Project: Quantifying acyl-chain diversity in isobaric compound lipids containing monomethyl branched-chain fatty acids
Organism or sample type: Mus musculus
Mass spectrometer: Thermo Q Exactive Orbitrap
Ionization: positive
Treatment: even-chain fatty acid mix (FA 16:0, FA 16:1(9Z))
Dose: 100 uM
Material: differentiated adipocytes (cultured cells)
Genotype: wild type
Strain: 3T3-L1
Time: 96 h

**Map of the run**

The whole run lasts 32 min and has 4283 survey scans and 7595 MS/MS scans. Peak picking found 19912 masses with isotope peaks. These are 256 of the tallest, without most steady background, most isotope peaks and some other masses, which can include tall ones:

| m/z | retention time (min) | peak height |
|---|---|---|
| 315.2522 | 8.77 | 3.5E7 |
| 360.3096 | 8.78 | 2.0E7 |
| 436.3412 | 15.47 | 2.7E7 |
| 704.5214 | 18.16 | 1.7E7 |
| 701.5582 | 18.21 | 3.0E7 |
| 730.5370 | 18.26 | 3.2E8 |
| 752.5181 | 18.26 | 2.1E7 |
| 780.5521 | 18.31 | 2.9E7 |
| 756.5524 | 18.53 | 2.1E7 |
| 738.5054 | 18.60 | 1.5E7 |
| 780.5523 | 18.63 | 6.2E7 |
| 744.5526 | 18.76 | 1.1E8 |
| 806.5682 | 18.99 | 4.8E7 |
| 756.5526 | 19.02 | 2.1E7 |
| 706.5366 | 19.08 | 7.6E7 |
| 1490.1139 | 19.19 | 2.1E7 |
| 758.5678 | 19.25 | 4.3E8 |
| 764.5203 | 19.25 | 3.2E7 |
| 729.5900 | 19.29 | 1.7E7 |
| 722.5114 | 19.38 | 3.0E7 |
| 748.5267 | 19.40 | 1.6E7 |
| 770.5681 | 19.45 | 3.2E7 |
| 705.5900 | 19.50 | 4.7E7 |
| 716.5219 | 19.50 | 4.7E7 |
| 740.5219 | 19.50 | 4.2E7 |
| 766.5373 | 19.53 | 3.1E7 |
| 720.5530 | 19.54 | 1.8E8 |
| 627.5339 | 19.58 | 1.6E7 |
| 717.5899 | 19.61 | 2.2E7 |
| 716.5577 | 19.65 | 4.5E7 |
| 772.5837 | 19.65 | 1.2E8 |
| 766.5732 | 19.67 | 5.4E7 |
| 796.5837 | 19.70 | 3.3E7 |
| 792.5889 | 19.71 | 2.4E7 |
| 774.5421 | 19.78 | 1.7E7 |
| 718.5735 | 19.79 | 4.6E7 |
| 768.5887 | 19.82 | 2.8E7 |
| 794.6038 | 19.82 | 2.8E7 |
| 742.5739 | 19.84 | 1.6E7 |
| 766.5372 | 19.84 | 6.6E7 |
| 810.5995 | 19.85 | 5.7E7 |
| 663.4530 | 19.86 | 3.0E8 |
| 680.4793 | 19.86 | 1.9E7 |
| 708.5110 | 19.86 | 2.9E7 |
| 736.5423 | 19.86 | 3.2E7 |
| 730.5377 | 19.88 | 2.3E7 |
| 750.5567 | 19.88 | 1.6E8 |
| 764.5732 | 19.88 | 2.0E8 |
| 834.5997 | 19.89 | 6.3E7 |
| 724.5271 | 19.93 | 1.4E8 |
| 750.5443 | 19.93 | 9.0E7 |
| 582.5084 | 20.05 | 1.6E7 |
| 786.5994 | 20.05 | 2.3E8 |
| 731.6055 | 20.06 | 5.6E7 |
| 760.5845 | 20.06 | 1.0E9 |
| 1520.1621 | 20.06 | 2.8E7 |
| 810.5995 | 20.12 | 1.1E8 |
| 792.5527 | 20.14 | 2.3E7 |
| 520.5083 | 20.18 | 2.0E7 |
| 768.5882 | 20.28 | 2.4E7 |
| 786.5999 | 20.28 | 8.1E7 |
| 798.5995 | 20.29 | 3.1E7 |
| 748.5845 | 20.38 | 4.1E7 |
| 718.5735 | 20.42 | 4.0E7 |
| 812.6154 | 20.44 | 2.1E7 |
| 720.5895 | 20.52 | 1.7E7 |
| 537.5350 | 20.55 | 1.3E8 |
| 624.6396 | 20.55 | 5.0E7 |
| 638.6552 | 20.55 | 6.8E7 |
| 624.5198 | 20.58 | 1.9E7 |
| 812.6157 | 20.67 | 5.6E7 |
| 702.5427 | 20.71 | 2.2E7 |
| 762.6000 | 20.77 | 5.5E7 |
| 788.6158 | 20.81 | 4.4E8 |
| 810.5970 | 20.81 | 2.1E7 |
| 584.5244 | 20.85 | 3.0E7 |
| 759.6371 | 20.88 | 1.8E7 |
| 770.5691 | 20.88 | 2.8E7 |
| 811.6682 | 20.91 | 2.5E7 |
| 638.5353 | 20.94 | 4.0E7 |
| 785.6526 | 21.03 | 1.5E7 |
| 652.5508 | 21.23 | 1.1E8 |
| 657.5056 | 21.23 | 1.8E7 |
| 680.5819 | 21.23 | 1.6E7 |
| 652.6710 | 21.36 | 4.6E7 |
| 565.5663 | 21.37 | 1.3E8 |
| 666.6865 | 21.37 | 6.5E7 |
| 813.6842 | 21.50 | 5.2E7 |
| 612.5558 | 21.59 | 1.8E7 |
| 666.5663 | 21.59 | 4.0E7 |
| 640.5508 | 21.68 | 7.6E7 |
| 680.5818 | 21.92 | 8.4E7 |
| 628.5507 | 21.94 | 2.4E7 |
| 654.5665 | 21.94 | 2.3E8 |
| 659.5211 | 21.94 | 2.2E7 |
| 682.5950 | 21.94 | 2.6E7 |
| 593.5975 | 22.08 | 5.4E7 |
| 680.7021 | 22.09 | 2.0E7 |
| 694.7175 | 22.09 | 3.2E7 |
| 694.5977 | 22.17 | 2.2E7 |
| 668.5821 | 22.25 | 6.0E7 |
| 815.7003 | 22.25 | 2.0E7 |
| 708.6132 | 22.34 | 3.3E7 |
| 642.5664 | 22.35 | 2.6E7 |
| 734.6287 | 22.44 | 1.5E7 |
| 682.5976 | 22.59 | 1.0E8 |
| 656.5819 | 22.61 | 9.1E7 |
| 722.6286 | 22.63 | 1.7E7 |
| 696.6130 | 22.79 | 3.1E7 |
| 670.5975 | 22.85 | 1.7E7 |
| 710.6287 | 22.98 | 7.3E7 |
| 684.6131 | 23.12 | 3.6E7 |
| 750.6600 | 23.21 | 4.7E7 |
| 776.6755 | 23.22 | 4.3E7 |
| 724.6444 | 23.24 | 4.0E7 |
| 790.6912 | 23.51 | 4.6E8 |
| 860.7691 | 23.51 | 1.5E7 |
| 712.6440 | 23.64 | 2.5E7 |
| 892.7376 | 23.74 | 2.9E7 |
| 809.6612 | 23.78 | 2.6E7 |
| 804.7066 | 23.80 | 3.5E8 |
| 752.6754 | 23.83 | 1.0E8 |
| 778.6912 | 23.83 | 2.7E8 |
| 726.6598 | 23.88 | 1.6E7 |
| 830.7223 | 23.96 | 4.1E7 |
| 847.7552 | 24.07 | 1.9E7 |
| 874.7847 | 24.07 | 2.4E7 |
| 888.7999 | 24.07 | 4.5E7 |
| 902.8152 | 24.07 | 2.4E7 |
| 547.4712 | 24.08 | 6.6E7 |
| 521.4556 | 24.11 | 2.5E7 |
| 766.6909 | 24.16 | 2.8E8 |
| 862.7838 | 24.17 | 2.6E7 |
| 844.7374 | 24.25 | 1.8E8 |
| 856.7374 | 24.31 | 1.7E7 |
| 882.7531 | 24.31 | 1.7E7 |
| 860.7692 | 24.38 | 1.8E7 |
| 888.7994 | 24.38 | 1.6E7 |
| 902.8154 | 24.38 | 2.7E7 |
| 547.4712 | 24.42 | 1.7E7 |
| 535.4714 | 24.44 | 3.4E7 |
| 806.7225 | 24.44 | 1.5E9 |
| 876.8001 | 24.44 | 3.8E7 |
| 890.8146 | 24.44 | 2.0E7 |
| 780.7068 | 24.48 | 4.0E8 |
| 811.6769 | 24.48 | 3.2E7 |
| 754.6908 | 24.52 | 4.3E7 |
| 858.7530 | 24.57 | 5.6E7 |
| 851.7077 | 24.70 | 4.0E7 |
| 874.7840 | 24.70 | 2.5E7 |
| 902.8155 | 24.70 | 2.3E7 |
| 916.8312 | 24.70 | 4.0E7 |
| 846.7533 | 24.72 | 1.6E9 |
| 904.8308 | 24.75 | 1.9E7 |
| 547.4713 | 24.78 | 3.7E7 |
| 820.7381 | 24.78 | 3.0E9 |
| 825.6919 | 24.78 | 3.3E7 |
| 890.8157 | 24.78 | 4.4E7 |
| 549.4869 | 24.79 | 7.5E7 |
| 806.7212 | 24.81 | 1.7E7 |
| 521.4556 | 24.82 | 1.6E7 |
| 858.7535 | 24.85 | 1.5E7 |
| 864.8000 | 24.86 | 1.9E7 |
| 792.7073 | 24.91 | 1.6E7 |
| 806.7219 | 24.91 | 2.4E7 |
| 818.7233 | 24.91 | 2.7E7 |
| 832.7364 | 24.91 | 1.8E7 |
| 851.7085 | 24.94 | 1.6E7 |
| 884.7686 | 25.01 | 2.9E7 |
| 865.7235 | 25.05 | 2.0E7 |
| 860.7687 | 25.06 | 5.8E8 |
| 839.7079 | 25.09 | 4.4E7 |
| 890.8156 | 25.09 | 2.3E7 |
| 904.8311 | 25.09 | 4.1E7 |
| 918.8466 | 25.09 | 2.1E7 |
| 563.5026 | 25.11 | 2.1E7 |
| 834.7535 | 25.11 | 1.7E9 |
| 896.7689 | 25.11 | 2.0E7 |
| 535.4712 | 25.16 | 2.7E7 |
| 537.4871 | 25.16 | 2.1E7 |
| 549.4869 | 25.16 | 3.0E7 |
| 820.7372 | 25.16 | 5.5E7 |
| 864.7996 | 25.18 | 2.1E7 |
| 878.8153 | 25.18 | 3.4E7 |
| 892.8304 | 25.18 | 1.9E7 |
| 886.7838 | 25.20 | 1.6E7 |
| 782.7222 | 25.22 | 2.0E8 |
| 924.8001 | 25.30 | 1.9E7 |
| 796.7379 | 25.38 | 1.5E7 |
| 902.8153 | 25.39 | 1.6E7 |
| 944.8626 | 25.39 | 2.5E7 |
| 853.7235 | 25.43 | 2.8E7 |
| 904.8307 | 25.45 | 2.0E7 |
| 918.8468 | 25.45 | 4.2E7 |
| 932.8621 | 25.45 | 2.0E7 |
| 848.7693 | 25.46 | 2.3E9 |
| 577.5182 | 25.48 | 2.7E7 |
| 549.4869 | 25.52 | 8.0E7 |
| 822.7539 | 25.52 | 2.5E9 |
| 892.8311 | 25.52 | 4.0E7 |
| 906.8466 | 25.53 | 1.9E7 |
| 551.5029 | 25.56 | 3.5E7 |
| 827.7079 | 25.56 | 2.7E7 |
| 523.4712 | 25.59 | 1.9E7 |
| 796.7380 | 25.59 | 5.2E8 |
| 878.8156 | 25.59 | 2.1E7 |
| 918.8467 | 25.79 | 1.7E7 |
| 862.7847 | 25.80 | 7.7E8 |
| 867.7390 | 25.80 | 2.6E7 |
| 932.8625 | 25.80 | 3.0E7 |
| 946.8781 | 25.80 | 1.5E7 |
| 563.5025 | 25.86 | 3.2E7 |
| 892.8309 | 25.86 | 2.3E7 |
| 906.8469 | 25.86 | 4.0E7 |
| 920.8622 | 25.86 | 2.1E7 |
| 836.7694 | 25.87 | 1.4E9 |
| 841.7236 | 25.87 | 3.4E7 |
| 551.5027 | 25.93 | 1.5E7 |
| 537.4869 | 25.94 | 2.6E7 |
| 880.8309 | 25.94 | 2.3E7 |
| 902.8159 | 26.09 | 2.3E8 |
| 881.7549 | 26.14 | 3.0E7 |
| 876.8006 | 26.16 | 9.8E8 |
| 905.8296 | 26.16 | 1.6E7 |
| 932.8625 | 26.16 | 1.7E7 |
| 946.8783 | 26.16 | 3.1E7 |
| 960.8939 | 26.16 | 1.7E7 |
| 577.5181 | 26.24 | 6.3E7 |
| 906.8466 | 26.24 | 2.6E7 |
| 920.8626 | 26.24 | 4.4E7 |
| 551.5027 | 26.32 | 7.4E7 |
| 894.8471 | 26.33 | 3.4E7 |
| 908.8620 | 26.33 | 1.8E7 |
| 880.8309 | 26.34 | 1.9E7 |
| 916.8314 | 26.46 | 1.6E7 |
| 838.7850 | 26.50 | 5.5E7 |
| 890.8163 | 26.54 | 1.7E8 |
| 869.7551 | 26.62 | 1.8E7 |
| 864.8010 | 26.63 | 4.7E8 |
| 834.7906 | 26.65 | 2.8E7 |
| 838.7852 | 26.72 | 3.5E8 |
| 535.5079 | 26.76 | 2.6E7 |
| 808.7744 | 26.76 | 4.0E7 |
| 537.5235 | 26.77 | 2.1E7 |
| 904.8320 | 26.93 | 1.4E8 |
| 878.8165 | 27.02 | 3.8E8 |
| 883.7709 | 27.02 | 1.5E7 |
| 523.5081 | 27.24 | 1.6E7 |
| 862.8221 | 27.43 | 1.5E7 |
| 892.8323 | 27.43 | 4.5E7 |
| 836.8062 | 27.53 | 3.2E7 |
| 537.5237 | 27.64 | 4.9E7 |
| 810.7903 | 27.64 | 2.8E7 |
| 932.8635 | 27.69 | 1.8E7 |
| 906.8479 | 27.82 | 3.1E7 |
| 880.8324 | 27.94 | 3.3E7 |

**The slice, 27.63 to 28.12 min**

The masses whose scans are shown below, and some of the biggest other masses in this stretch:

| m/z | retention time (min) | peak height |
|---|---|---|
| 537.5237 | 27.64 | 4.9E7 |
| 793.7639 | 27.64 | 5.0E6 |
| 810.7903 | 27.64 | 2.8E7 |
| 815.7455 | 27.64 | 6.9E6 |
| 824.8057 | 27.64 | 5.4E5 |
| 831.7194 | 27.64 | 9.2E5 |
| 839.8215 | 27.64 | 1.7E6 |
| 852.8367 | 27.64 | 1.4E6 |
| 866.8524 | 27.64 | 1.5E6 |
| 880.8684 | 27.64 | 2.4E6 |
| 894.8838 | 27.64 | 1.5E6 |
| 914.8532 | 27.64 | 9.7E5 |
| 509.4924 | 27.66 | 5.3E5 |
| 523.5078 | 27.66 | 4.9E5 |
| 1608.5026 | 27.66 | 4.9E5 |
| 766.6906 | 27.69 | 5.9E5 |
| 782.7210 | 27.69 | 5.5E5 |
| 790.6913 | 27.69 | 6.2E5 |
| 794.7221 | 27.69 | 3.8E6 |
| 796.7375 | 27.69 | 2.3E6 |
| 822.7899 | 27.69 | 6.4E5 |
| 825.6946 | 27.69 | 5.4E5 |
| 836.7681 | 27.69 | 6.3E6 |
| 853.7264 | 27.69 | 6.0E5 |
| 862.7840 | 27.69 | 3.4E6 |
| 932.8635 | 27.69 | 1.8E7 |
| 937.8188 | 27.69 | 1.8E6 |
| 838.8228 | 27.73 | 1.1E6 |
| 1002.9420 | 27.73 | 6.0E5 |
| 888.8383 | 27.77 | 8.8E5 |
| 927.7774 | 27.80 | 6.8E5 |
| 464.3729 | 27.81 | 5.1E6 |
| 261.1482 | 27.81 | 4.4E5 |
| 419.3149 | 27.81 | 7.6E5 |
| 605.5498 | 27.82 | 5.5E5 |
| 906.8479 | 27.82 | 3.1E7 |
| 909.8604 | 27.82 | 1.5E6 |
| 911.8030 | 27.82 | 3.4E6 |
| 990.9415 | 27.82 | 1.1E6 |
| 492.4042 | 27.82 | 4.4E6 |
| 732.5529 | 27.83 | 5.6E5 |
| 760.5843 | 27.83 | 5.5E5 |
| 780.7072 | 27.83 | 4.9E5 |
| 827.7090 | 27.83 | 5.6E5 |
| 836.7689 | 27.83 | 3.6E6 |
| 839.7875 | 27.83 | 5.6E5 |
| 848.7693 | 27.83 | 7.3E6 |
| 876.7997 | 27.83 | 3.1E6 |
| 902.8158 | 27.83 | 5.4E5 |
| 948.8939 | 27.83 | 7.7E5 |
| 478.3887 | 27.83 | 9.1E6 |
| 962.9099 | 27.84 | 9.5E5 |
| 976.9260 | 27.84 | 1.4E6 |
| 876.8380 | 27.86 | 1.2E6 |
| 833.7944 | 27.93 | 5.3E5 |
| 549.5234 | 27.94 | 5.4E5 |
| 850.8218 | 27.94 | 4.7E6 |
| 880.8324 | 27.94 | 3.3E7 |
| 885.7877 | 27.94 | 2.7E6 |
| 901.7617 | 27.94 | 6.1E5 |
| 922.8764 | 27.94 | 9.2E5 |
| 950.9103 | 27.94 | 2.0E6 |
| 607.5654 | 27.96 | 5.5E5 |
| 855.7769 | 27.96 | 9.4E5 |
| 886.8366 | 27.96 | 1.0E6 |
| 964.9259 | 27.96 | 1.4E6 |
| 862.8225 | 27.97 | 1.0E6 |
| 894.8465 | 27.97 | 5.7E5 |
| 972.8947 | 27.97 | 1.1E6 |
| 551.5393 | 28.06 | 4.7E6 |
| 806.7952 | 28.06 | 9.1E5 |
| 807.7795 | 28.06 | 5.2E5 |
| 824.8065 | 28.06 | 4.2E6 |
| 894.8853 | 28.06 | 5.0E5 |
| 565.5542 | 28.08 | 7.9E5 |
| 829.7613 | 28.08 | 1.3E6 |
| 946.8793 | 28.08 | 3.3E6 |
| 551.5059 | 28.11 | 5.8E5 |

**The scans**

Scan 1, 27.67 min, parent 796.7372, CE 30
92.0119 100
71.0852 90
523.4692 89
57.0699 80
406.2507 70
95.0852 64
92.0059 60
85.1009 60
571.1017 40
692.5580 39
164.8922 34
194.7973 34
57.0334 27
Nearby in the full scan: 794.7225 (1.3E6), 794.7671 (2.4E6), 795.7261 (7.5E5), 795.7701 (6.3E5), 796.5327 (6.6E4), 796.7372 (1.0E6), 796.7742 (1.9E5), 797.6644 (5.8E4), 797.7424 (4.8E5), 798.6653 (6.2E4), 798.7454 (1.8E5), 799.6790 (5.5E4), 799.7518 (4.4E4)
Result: Best ion formula, uncertain: C49H98NO6+. Class: Glycerolipids.
Peak formulas, by exact mass: m/z 57.0334 C3H5O+; m/z 57.0699 C4H9+; m/z 71.0852 C5H11+; m/z 85.1009 C6H13+; m/z 95.0852 C7H11+; m/z 523.4692 C33H63O4+

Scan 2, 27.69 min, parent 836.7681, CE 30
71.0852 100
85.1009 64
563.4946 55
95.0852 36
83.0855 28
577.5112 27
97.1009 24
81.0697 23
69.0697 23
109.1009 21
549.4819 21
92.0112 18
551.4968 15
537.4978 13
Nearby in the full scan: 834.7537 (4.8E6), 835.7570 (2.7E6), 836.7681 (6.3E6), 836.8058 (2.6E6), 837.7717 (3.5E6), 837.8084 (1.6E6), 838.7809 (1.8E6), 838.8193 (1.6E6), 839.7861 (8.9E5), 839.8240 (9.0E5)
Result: C52H102NO6+; most likely C52H98O6 as [M+NH4]+. No structure assigned.
Peak formulas, by exact mass: m/z 69.0697 C5H9+; m/z 71.0852 C5H11+; m/z 81.0697 C6H9+; m/z 83.0855 C6H11+; m/z 85.1009 C6H13+; m/z 95.0852 C7H11+; m/z 97.1009 C7H13+; m/z 109.1009 C8H13+

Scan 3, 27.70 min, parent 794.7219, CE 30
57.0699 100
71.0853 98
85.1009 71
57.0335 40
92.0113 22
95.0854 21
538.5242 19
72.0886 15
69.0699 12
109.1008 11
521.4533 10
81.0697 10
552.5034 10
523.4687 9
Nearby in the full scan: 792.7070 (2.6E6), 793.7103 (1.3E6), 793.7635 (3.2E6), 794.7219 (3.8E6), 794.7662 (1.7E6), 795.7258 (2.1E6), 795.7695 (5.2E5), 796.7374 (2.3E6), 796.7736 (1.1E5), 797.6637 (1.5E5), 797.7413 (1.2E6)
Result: Best ion formula, uncertain: C49H96NO6+.
Peak formulas, by exact mass: m/z 57.0335 C3H5O+; m/z 57.0699 C4H9+; m/z 69.0699 C5H9+; m/z 71.0853 C5H11+; m/z 81.0697 C6H9+; m/z 85.1009 C6H13+; m/z 95.0854 C7H11+; m/z 109.1008 C8H13+; m/z 521.4533 C33H61O4+; m/z 523.4687 C33H63O4+

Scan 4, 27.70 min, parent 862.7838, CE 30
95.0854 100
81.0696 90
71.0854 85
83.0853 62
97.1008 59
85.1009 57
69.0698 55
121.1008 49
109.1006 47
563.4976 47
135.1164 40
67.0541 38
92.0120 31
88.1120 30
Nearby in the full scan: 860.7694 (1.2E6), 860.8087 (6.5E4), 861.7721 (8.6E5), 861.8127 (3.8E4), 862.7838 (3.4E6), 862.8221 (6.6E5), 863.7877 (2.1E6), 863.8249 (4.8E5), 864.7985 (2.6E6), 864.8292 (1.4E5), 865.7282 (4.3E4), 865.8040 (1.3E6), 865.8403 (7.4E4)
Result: The ion is C54H104NO6+. Class: Glycerolipids.
Peak formulas, by exact mass: m/z 67.0541 C5H7+; m/z 69.0698 C5H9+; m/z 71.0854 C5H11+; m/z 81.0696 C6H9+; m/z 83.0853 C6H11+; m/z 85.1009 C6H13+; m/z 95.0854 C7H11+; m/z 97.1008 C7H13+; m/z 109.1006 C8H13+; m/z 121.1008 C9H13+; m/z 135.1164 C10H15+

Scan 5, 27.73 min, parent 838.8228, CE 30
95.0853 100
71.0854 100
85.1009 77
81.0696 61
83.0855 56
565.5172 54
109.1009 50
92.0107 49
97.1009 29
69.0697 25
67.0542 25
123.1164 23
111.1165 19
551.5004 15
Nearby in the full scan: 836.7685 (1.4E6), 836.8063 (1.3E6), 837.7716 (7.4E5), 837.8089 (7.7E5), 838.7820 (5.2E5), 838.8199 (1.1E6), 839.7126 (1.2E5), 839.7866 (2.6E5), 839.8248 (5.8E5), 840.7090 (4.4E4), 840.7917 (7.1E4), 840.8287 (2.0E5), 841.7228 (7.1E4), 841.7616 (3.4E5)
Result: Small ions: 123.1164 C9H15+, 111.1165 C8H15+, 109.1009 C8H13+, 97.1009 C7H13+, 95.0853 C7H11+, 85.1009 C6H13+, 83.0855 C6H11+, 81.0696 C6H9+, 71.0854 C5H11+, 69.0697 C5H9+, 67.0542 C5H7+.

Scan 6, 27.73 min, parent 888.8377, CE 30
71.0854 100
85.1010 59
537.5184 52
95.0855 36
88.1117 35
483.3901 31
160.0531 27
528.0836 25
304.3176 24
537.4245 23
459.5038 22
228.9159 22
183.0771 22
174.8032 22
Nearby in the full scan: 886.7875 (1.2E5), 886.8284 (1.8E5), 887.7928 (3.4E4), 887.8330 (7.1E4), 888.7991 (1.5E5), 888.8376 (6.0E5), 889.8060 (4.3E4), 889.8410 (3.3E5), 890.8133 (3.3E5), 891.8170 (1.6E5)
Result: Best ion formula, uncertain: C57H110NO5+. This scan alone may not settle the call.

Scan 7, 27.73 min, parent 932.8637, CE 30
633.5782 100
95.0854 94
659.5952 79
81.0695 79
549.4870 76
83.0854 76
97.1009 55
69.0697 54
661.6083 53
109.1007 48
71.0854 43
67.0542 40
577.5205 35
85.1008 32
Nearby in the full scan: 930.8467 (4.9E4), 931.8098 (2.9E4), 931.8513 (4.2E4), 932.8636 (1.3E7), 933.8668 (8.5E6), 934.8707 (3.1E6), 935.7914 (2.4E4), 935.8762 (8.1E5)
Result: The ion is C59H114NO6+. Class: Glycerolipids.
Peak formulas, by exact mass: m/z 67.0542 C5H7+; m/z 69.0697 C5H9+; m/z 71.0854 C5H11+; m/z 81.0695 C6H9+; m/z 83.0854 C6H11+; m/z 85.1008 C6H13+; m/z 95.0854 C7H11+; m/z 97.1009 C7H13+; m/z 109.1007 C8H13+; m/z 549.4870 C35H65O4+; m/z 633.5782 C41H77O4+; m/z 659.5952 C43H79O4+

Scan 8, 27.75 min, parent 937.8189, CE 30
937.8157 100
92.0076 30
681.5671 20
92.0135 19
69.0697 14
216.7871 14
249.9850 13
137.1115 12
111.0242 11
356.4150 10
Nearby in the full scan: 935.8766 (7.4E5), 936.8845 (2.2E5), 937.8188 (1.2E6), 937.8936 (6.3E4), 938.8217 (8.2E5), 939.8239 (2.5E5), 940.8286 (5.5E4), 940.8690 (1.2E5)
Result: The ion is C59H110NaO6+. This ion alone may not settle the call.

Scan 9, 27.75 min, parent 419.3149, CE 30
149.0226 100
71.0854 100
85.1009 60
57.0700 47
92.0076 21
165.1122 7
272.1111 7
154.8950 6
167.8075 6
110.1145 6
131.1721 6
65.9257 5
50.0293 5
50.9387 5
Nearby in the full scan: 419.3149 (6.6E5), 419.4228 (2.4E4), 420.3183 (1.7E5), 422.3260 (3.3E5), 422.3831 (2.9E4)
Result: C26H43O4+; most likely C26H42O4 as [M+H]+. No structure assigned. Class: Benzene and substituted derivatives.
Peak formulas, by exact mass: m/z 57.0700 C4H9+; m/z 71.0854 C5H11+; m/z 85.1009 C6H13+; m/z 149.0226 C8H5O3+; m/z 165.1122 C7H17O4+

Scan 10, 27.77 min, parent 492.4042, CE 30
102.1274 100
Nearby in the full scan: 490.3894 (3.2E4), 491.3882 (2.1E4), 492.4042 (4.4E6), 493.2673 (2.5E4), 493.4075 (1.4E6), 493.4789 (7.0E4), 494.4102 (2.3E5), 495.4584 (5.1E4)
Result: Best ion formula, uncertain: C30H54NO4+.

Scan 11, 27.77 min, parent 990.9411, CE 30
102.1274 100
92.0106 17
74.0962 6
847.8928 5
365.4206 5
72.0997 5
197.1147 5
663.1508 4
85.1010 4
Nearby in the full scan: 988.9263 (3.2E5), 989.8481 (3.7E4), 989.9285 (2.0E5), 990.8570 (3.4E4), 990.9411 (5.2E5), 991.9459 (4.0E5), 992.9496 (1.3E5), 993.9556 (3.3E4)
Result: Best ion formula, uncertain: C63H124NO6+.
Peak formulas, by exact mass: m/z 74.0962 C4H12N+; m/z 85.1010 C6H13+; m/z 102.1274 C6H16N+

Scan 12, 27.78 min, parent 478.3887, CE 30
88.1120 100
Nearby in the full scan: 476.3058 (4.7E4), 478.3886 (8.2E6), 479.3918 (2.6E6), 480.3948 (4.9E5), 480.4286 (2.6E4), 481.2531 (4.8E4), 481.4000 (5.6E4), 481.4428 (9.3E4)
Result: Best ion formula, uncertain: C29H52NO4+. This scan alone may not settle the call.
Peak formulas, by exact mass: m/z 88.1120 C5H14N+

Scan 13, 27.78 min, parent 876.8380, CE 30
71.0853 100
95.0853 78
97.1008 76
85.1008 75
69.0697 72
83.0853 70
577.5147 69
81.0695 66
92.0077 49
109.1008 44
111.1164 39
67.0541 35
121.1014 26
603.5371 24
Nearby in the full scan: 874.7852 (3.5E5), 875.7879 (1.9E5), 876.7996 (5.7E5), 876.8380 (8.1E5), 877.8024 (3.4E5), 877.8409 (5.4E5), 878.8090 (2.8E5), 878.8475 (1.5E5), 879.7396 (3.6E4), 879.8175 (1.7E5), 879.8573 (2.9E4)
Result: Best ion formula, uncertain: C56H110NO5+.
Peak formulas, by exact mass: m/z 67.0541 C5H7+; m/z 69.0697 C5H9+; m/z 71.0853 C5H11+; m/z 81.0695 C6H9+; m/z 83.0853 C6H11+; m/z 85.1008 C6H13+; m/z 95.0853 C7H11+; m/z 97.1008 C7H13+; m/z 109.1008 C8H13+; m/z 111.1164 C8H15+; m/z 121.1014 C9H13+

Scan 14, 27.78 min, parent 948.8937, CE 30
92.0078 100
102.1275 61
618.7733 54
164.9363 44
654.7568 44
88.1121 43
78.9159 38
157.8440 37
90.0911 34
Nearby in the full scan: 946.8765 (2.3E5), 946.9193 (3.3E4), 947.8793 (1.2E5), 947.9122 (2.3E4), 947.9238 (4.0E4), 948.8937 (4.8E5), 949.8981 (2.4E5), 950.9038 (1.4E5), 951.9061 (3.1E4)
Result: Best ion formula, uncertain: C60H118NO6+.

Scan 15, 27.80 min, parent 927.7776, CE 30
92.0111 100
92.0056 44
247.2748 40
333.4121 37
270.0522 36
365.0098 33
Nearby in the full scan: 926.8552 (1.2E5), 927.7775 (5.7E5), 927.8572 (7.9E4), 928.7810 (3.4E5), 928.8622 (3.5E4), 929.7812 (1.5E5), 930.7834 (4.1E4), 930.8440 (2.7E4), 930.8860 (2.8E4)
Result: The ion is C57H108KO6+. This ion alone may not settle the call.

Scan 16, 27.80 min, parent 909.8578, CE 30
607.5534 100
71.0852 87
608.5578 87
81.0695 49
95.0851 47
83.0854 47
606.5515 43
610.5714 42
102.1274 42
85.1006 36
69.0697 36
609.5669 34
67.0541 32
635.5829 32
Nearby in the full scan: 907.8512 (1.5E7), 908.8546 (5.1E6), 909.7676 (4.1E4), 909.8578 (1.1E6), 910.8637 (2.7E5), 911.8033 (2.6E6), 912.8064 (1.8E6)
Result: Best ion formula, uncertain: C56H113N2O6+. This ion alone may not settle the call.
Peak formulas, by exact mass: m/z 67.0541 C5H7+; m/z 69.0697 C5H9+; m/z 71.0852 C5H11+; m/z 81.0695 C6H9+; m/z 83.0854 C6H11+; m/z 85.1006 C6H13+; m/z 95.0851 C7H11+; m/z 102.1274 C6H16N+; m/z 608.5578 C38H74NO4+

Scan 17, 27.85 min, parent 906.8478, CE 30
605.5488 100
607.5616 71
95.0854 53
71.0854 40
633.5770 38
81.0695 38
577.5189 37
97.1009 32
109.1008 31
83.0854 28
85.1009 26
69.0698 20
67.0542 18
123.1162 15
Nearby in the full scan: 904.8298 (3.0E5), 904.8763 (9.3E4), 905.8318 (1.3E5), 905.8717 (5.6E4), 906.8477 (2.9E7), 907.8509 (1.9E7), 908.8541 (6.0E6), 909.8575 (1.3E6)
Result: Appears at about the same time as scan 15, and together they fit one molecule, C57H108O6, as [M+K]+ there and [M+NH4]+ here. [M+NH4]+ of TG 54:1, C57H108O6 (rule-based lipid annotation). Sum composition; the individual chains are not resolved.
Peak formulas, by exact mass: m/z 67.0542 C5H7+; m/z 69.0698 C5H9+; m/z 71.0854 C5H11+; m/z 81.0695 C6H9+; m/z 83.0854 C6H11+; m/z 85.1009 C6H13+; m/z 95.0854 C7H11+; m/z 97.1009 C7H13+; m/z 109.1008 C8H13+; m/z 123.1162 C9H15+; m/z 577.5189 C37H69O4+; m/z 605.5488 C39H73O4+

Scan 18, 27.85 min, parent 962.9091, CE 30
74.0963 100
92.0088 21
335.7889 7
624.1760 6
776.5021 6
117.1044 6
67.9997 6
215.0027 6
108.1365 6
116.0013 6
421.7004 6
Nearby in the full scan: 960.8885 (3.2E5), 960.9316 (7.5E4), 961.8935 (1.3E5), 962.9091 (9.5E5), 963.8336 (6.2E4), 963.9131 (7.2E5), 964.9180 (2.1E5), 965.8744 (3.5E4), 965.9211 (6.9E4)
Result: Best ion formula, uncertain: C61H120NO6+.

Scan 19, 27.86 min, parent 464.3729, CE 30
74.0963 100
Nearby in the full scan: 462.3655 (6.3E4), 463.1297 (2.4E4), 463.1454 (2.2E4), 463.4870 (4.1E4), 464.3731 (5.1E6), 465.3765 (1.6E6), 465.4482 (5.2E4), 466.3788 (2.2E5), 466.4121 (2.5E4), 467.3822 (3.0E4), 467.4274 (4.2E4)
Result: Best ion formula, uncertain: C28H50NO4+.
Peak formulas, by exact mass: m/z 74.0963 C4H12N+

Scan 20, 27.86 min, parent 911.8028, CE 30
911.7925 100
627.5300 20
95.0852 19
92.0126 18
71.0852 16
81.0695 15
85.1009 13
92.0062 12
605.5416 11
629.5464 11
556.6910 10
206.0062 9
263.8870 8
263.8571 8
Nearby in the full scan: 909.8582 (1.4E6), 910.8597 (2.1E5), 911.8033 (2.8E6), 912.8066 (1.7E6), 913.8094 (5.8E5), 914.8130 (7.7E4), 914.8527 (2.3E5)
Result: Elutes with scan 17, and together they fit one molecule, C57H108O6, as [M+NH4]+ there and [M+Na]+ here. That would make the ion C57H108NaO6+.
Peak formulas, by exact mass: m/z 71.0852 C5H11+; m/z 81.0695 C6H9+; m/z 85.1009 C6H13+; m/z 95.0852 C7H11+; m/z 627.5300 C39H72NaO4+; m/z 911.7925 C57H108NaO6+ precursor

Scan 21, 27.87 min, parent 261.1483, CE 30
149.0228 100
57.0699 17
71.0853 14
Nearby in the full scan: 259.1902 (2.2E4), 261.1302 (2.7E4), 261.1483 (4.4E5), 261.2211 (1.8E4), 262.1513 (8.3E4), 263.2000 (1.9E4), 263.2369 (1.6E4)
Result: The ion is C16H21O3+. Class: Benzene and substituted derivatives.
Peak formulas, by exact mass: m/z 57.0699 C4H9+; m/z 71.0853 C5H11+; m/z 149.0228 C8H5O3+

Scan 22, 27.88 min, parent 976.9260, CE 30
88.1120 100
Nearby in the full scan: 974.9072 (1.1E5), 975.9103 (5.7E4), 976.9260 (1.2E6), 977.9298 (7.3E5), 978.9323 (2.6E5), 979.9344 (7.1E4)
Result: Best ion formula, uncertain: C62H122NO6+. This scan alone may not settle the call.

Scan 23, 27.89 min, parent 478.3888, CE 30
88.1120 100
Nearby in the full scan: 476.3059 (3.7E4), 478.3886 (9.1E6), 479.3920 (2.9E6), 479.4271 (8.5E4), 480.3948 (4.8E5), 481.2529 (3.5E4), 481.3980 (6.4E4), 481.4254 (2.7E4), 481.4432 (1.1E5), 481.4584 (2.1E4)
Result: Best ion formula, uncertain: C29H52NO4+.
Peak formulas, by exact mass: m/z 88.1120 C5H14N+

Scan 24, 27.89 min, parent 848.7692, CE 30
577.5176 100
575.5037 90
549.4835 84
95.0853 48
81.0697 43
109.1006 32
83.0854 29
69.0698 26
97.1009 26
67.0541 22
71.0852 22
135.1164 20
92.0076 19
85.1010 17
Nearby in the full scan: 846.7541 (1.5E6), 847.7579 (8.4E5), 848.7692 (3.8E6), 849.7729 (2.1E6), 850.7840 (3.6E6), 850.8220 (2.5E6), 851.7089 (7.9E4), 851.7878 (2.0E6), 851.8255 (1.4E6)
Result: Level 3: TG 50:2 | C53H98O6 | [M+NH4]+.
Peak formulas, by exact mass: m/z 67.0541 C5H7+; m/z 69.0698 C5H9+; m/z 71.0852 C5H11+; m/z 81.0697 C6H9+; m/z 83.0854 C6H11+; m/z 85.1010 C6H13+; m/z 95.0853 C7H11+; m/z 97.1009 C7H13+; m/z 109.1006 C8H13+; m/z 135.1164 C10H15+; m/z 575.5037 C37H67O4+; m/z 577.5176 C37H69O4+

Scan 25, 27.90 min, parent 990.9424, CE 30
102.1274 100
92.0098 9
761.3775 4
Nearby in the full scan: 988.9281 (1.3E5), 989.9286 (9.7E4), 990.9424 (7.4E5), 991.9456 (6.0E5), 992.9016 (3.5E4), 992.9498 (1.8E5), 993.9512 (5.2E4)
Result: Best ion formula, uncertain: C63H124NO6+. This scan alone may not settle the call.

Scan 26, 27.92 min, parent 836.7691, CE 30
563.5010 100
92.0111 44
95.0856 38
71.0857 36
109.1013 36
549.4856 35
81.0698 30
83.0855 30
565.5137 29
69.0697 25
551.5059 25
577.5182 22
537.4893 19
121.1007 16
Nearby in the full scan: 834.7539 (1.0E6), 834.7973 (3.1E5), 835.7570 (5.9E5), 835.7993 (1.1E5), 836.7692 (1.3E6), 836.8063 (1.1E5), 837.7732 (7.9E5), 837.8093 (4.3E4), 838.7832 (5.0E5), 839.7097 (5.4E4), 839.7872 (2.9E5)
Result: Level 3: TG 49:1 | C52H98O6 | [M+NH4]+. Sum composition; the individual chains are not resolved.
Peak formulas, by exact mass: m/z 69.0697 C5H9+; m/z 71.0857 C5H11+; m/z 81.0698 C6H9+; m/z 83.0855 C6H11+; m/z 95.0856 C7H11+; m/z 109.1013 C8H13+; m/z 121.1007 C9H13+; m/z 549.4856 C35H65O4+; m/z 563.5010 C36H67O4+; m/z 577.5182 C37H69O4+

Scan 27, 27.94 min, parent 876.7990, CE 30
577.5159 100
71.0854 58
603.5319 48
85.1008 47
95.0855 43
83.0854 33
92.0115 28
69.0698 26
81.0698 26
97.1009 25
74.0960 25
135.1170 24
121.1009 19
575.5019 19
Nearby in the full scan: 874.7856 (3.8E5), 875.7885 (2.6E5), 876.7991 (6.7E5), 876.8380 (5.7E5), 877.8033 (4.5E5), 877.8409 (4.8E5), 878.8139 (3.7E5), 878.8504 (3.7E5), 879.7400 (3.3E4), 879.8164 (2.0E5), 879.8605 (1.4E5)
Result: The ion is C55H106NO6+. Class: Glycerolipids.
Peak formulas, by exact mass: m/z 69.0698 C5H9+; m/z 71.0854 C5H11+; m/z 81.0698 C6H9+; m/z 83.0854 C6H11+; m/z 85.1008 C6H13+; m/z 95.0855 C7H11+; m/z 97.1009 C7H13+; m/z 121.1009 C9H13+; m/z 135.1170 C10H15+; m/z 575.5019 C37H67O4+; m/z 577.5159 C37H69O4+; m/z 603.5319 C39H71O4+

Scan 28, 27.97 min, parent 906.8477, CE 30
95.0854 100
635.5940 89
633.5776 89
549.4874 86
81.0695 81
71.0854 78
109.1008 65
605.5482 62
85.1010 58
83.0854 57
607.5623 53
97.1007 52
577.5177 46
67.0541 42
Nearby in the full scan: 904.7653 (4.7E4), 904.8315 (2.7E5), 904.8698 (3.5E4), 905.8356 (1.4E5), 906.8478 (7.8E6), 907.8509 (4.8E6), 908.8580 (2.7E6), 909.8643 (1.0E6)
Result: Comes out with scan 15, and together they fit one molecule, C57H108O6, as [M+K]+ there and [M+NH4]+ here. That would make the ion C57H112NO6+.
Peak formulas, by exact mass: m/z 67.0541 C5H7+; m/z 71.0854 C5H11+; m/z 81.0695 C6H9+; m/z 83.0854 C6H11+; m/z 85.1010 C6H13+; m/z 95.0854 C7H11+; m/z 97.1007 C7H13+; m/z 109.1008 C8H13+; m/z 549.4874 C35H65O4+; m/z 577.5177 C37H69O4+; m/z 605.5482 C39H73O4+; m/z 607.5623 C39H75O4+; m/z 633.5776 C41H77O4+; m/z 635.5940 C41H79O4+

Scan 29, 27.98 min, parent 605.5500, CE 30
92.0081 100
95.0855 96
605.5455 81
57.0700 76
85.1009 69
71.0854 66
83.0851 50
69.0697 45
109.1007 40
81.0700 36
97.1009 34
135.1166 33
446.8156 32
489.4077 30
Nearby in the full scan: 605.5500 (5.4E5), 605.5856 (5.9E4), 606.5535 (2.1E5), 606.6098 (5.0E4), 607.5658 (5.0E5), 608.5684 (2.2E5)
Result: Comes out with scan 17, which has this ion among its fragments, so it may be a piece broken off in the ion source. From this scan alone: The ion is C39H73O4+. Class: Glycerolipids.
Peak formulas, by exact mass: m/z 57.0700 C4H9+; m/z 69.0697 C5H9+; m/z 71.0854 C5H11+; m/z 81.0700 C6H9+; m/z 83.0851 C6H11+; m/z 85.1009 C6H13+; m/z 95.0855 C7H11+; m/z 97.1009 C7H13+; m/z 109.1007 C8H13+; m/z 135.1166 C10H15+; m/z 605.5455 C39H73O4+ precursor

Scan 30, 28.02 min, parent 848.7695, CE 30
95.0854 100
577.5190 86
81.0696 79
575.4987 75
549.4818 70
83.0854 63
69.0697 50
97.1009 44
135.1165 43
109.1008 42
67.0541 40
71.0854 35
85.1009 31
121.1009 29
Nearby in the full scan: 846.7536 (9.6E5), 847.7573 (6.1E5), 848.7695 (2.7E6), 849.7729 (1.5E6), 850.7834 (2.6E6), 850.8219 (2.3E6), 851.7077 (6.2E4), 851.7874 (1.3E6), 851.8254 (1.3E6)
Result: C53H102NO6+; most likely C53H98O6 as [M+NH4]+. No structure assigned. Class: Glycerolipids.
Peak formulas, by exact mass: m/z 67.0541 C5H7+; m/z 69.0697 C5H9+; m/z 71.0854 C5H11+; m/z 81.0696 C6H9+; m/z 83.0854 C6H11+; m/z 85.1009 C6H13+; m/z 95.0854 C7H11+; m/z 97.1009 C7H13+; m/z 109.1008 C8H13+; m/z 121.1009 C9H13+; m/z 135.1165 C10H15+; m/z 577.5190 C37H69O4+

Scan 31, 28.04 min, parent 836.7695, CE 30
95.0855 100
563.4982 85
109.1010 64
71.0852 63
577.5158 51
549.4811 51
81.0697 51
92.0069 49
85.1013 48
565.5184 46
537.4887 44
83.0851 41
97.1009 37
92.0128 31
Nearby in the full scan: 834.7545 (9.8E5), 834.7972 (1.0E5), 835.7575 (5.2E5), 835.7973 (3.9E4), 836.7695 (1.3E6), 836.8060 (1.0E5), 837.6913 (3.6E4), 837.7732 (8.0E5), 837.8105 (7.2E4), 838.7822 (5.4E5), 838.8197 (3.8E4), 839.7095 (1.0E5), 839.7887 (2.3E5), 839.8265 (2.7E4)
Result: The ion is C52H102NO6+.
Peak formulas, by exact mass: m/z 71.0852 C5H11+; m/z 81.0697 C6H9+; m/z 83.0851 C6H11+; m/z 85.1013 C6H13+; m/z 95.0855 C7H11+; m/z 97.1009 C7H13+; m/z 109.1010 C8H13+; m/z 565.5184 C36H69O4+; m/z 577.5158 C37H69O4+

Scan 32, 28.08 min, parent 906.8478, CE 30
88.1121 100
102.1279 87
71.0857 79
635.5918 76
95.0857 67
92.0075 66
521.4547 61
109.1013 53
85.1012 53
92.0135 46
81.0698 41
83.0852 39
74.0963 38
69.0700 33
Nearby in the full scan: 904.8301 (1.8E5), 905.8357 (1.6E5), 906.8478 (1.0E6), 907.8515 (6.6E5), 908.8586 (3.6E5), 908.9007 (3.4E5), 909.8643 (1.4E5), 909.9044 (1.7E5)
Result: This mass peaks at the same time as that of scan 15, and together they fit one molecule, C57H108O6, as [M+K]+ there and [M+NH4]+ here. The ion is then C57H112NO6+.
Peak formulas, by exact mass: m/z 69.0700 C5H9+; m/z 71.0857 C5H11+; m/z 81.0698 C6H9+; m/z 83.0852 C6H11+; m/z 85.1012 C6H13+; m/z 95.0857 C7H11+; m/z 109.1013 C8H13+; m/z 521.4547 C33H61O4+

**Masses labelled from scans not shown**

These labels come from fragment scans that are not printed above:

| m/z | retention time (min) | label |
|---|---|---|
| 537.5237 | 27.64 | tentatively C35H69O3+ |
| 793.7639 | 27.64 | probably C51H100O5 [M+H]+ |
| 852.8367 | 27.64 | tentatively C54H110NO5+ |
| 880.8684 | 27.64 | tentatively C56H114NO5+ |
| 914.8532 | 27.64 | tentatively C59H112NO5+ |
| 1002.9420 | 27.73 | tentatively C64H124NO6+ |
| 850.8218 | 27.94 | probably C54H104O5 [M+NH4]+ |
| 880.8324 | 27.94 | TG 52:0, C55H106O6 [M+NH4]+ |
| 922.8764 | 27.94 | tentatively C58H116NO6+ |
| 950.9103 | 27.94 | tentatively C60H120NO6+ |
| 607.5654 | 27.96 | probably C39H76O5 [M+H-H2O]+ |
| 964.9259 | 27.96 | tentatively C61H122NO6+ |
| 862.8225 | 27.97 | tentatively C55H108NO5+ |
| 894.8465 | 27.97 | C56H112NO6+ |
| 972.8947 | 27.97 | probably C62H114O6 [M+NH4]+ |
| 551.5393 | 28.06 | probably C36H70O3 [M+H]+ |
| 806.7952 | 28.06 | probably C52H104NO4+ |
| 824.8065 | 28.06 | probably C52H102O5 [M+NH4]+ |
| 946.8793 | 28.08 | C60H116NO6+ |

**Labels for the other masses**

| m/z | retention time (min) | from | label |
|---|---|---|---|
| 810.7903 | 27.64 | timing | probably [M+NH4]+ of the molecule that gives 793.7639 (C51H100O5) |
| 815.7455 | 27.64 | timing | probably [M+Na]+ of the molecule that gives 793.7639 (C51H100O5) |
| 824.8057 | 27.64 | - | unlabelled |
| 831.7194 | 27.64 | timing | probably [M+K]+ of the molecule that gives 793.7639 (C51H100O5) |
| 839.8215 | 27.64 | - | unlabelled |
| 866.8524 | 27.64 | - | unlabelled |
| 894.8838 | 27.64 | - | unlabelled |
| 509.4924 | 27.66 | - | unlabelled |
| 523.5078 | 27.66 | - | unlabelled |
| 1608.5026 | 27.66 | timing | probably [2M+Na]+ of the molecule that gives 793.7639 (C51H100O5) |
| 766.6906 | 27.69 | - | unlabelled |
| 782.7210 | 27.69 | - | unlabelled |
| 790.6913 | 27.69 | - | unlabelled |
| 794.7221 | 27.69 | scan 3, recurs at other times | tentatively C49H96NO6+ (perhaps background, or a peak's tail) |
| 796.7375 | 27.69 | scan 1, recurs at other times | tentatively C49H98NO6+ (perhaps background, or a peak's tail) |
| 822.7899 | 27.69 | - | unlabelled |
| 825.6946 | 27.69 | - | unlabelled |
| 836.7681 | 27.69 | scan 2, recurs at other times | probably C52H98O6 [M+NH4]+ (perhaps background, or a peak's tail) |
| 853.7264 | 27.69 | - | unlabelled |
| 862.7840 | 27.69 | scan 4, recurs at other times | C54H104NO6+ (perhaps background, or a peak's tail) |
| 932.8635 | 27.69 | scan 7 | C59H114NO6+ |
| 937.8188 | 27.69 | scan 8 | probably C59H110NaO6+ |
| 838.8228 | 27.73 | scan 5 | unlabelled |
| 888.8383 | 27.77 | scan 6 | tentatively C57H110NO5+ |
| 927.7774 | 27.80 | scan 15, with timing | probably [M+K]+ of the molecule that gives 906.8479 (TG 54:1) |
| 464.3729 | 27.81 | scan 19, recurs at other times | tentatively C28H50NO4+ (perhaps background, or a peak's tail) |
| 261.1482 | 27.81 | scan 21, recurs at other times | C16H21O3+ (perhaps background, or a peak's tail) |
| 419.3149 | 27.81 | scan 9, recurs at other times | probably C26H42O4 [M+H]+ (perhaps background, or a peak's tail) |
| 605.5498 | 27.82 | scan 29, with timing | C39H73O4+, probably an in-source fragment of the molecule that gives 906.8479 (TG 54:1) |
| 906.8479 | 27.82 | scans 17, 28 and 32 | TG 54:1, C57H108O6 [M+NH4]+ |
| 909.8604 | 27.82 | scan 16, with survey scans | probably an isotope peak of 906.8479, and not the ion that its scan alone suggests |
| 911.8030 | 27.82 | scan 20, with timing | probably [M+Na]+ of the molecule that gives 906.8479 (TG 54:1) |
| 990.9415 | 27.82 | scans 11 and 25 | tentatively C63H124NO6+ |
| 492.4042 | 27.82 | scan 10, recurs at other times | tentatively C30H54NO4+ (perhaps background, or a peak's tail) |
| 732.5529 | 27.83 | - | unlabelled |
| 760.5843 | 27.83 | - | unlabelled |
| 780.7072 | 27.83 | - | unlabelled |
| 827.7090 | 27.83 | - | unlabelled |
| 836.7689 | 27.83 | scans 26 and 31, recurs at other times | TG 49:1, C52H98O6 [M+NH4]+ (perhaps background, or a peak's tail) |
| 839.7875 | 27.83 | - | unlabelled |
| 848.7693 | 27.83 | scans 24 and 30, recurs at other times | TG 50:2, C53H98O6 [M+NH4]+ (perhaps background, or a peak's tail) |
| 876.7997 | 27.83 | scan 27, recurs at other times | C55H106NO6+ (perhaps background, or a peak's tail) |
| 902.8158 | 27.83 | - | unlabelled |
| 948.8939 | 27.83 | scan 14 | tentatively C60H118NO6+ |
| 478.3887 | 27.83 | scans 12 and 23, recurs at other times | tentatively C29H52NO4+ (perhaps background, or a peak's tail) |
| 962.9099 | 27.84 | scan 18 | tentatively C61H120NO6+ |
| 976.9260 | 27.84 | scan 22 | tentatively C62H122NO6+ |
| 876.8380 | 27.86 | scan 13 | tentatively C56H110NO5+ |
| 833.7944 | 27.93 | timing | probably [M+H]+ of the molecule that gives 850.8218 (C54H104O5) |
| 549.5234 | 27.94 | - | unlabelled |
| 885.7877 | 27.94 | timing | probably [M+Na]+ of the molecule that gives 880.8324 (TG 52:0) |
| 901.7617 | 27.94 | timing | probably [M+K]+ of the molecule that gives 880.8324 (TG 52:0) |
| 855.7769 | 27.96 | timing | probably [M+Na]+ of the molecule that gives 850.8218 (C54H104O5) |
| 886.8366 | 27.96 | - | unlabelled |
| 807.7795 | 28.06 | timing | probably [M+H]+ of the molecule that gives 824.8065 (C52H102O5) |
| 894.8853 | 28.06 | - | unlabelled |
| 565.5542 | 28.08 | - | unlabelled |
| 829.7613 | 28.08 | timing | probably [M+Na]+ of the molecule that gives 824.8065 (C52H102O5) |
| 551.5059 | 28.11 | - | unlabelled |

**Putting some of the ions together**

- At 27.64 min, 5 masses probably come from one molecule, C51H100O5: 793.7639 [M+H]+, 815.7455 [M+Na]+, 810.7903 [M+NH4]+, 831.7194 [M+K]+ and 1608.5026 [2M+Na]+.
- At 27.82 min, 4 masses probably come from one molecule, TG 54:1 (C57H108O6): 906.8479 [M+NH4]+, 911.8030 [M+Na]+, 927.7774 [M+K]+ and 605.5498 fragment.
- At 27.94 min, 3 masses probably come from one molecule, TG 52:0 (C55H106O6): 880.8324 [M+NH4]+, 885.7877 [M+Na]+ and 901.7617 [M+K]+.
- At 27.94 min, 3 masses probably come from one molecule, C54H104O5: 850.8218 [M+NH4]+, 833.7944 [M+H]+ and 855.7769 [M+Na]+.
- At 28.06 min, 3 masses probably come from one molecule, C52H102O5: 824.8065 [M+NH4]+, 807.7795 [M+H]+ and 829.7613 [M+Na]+.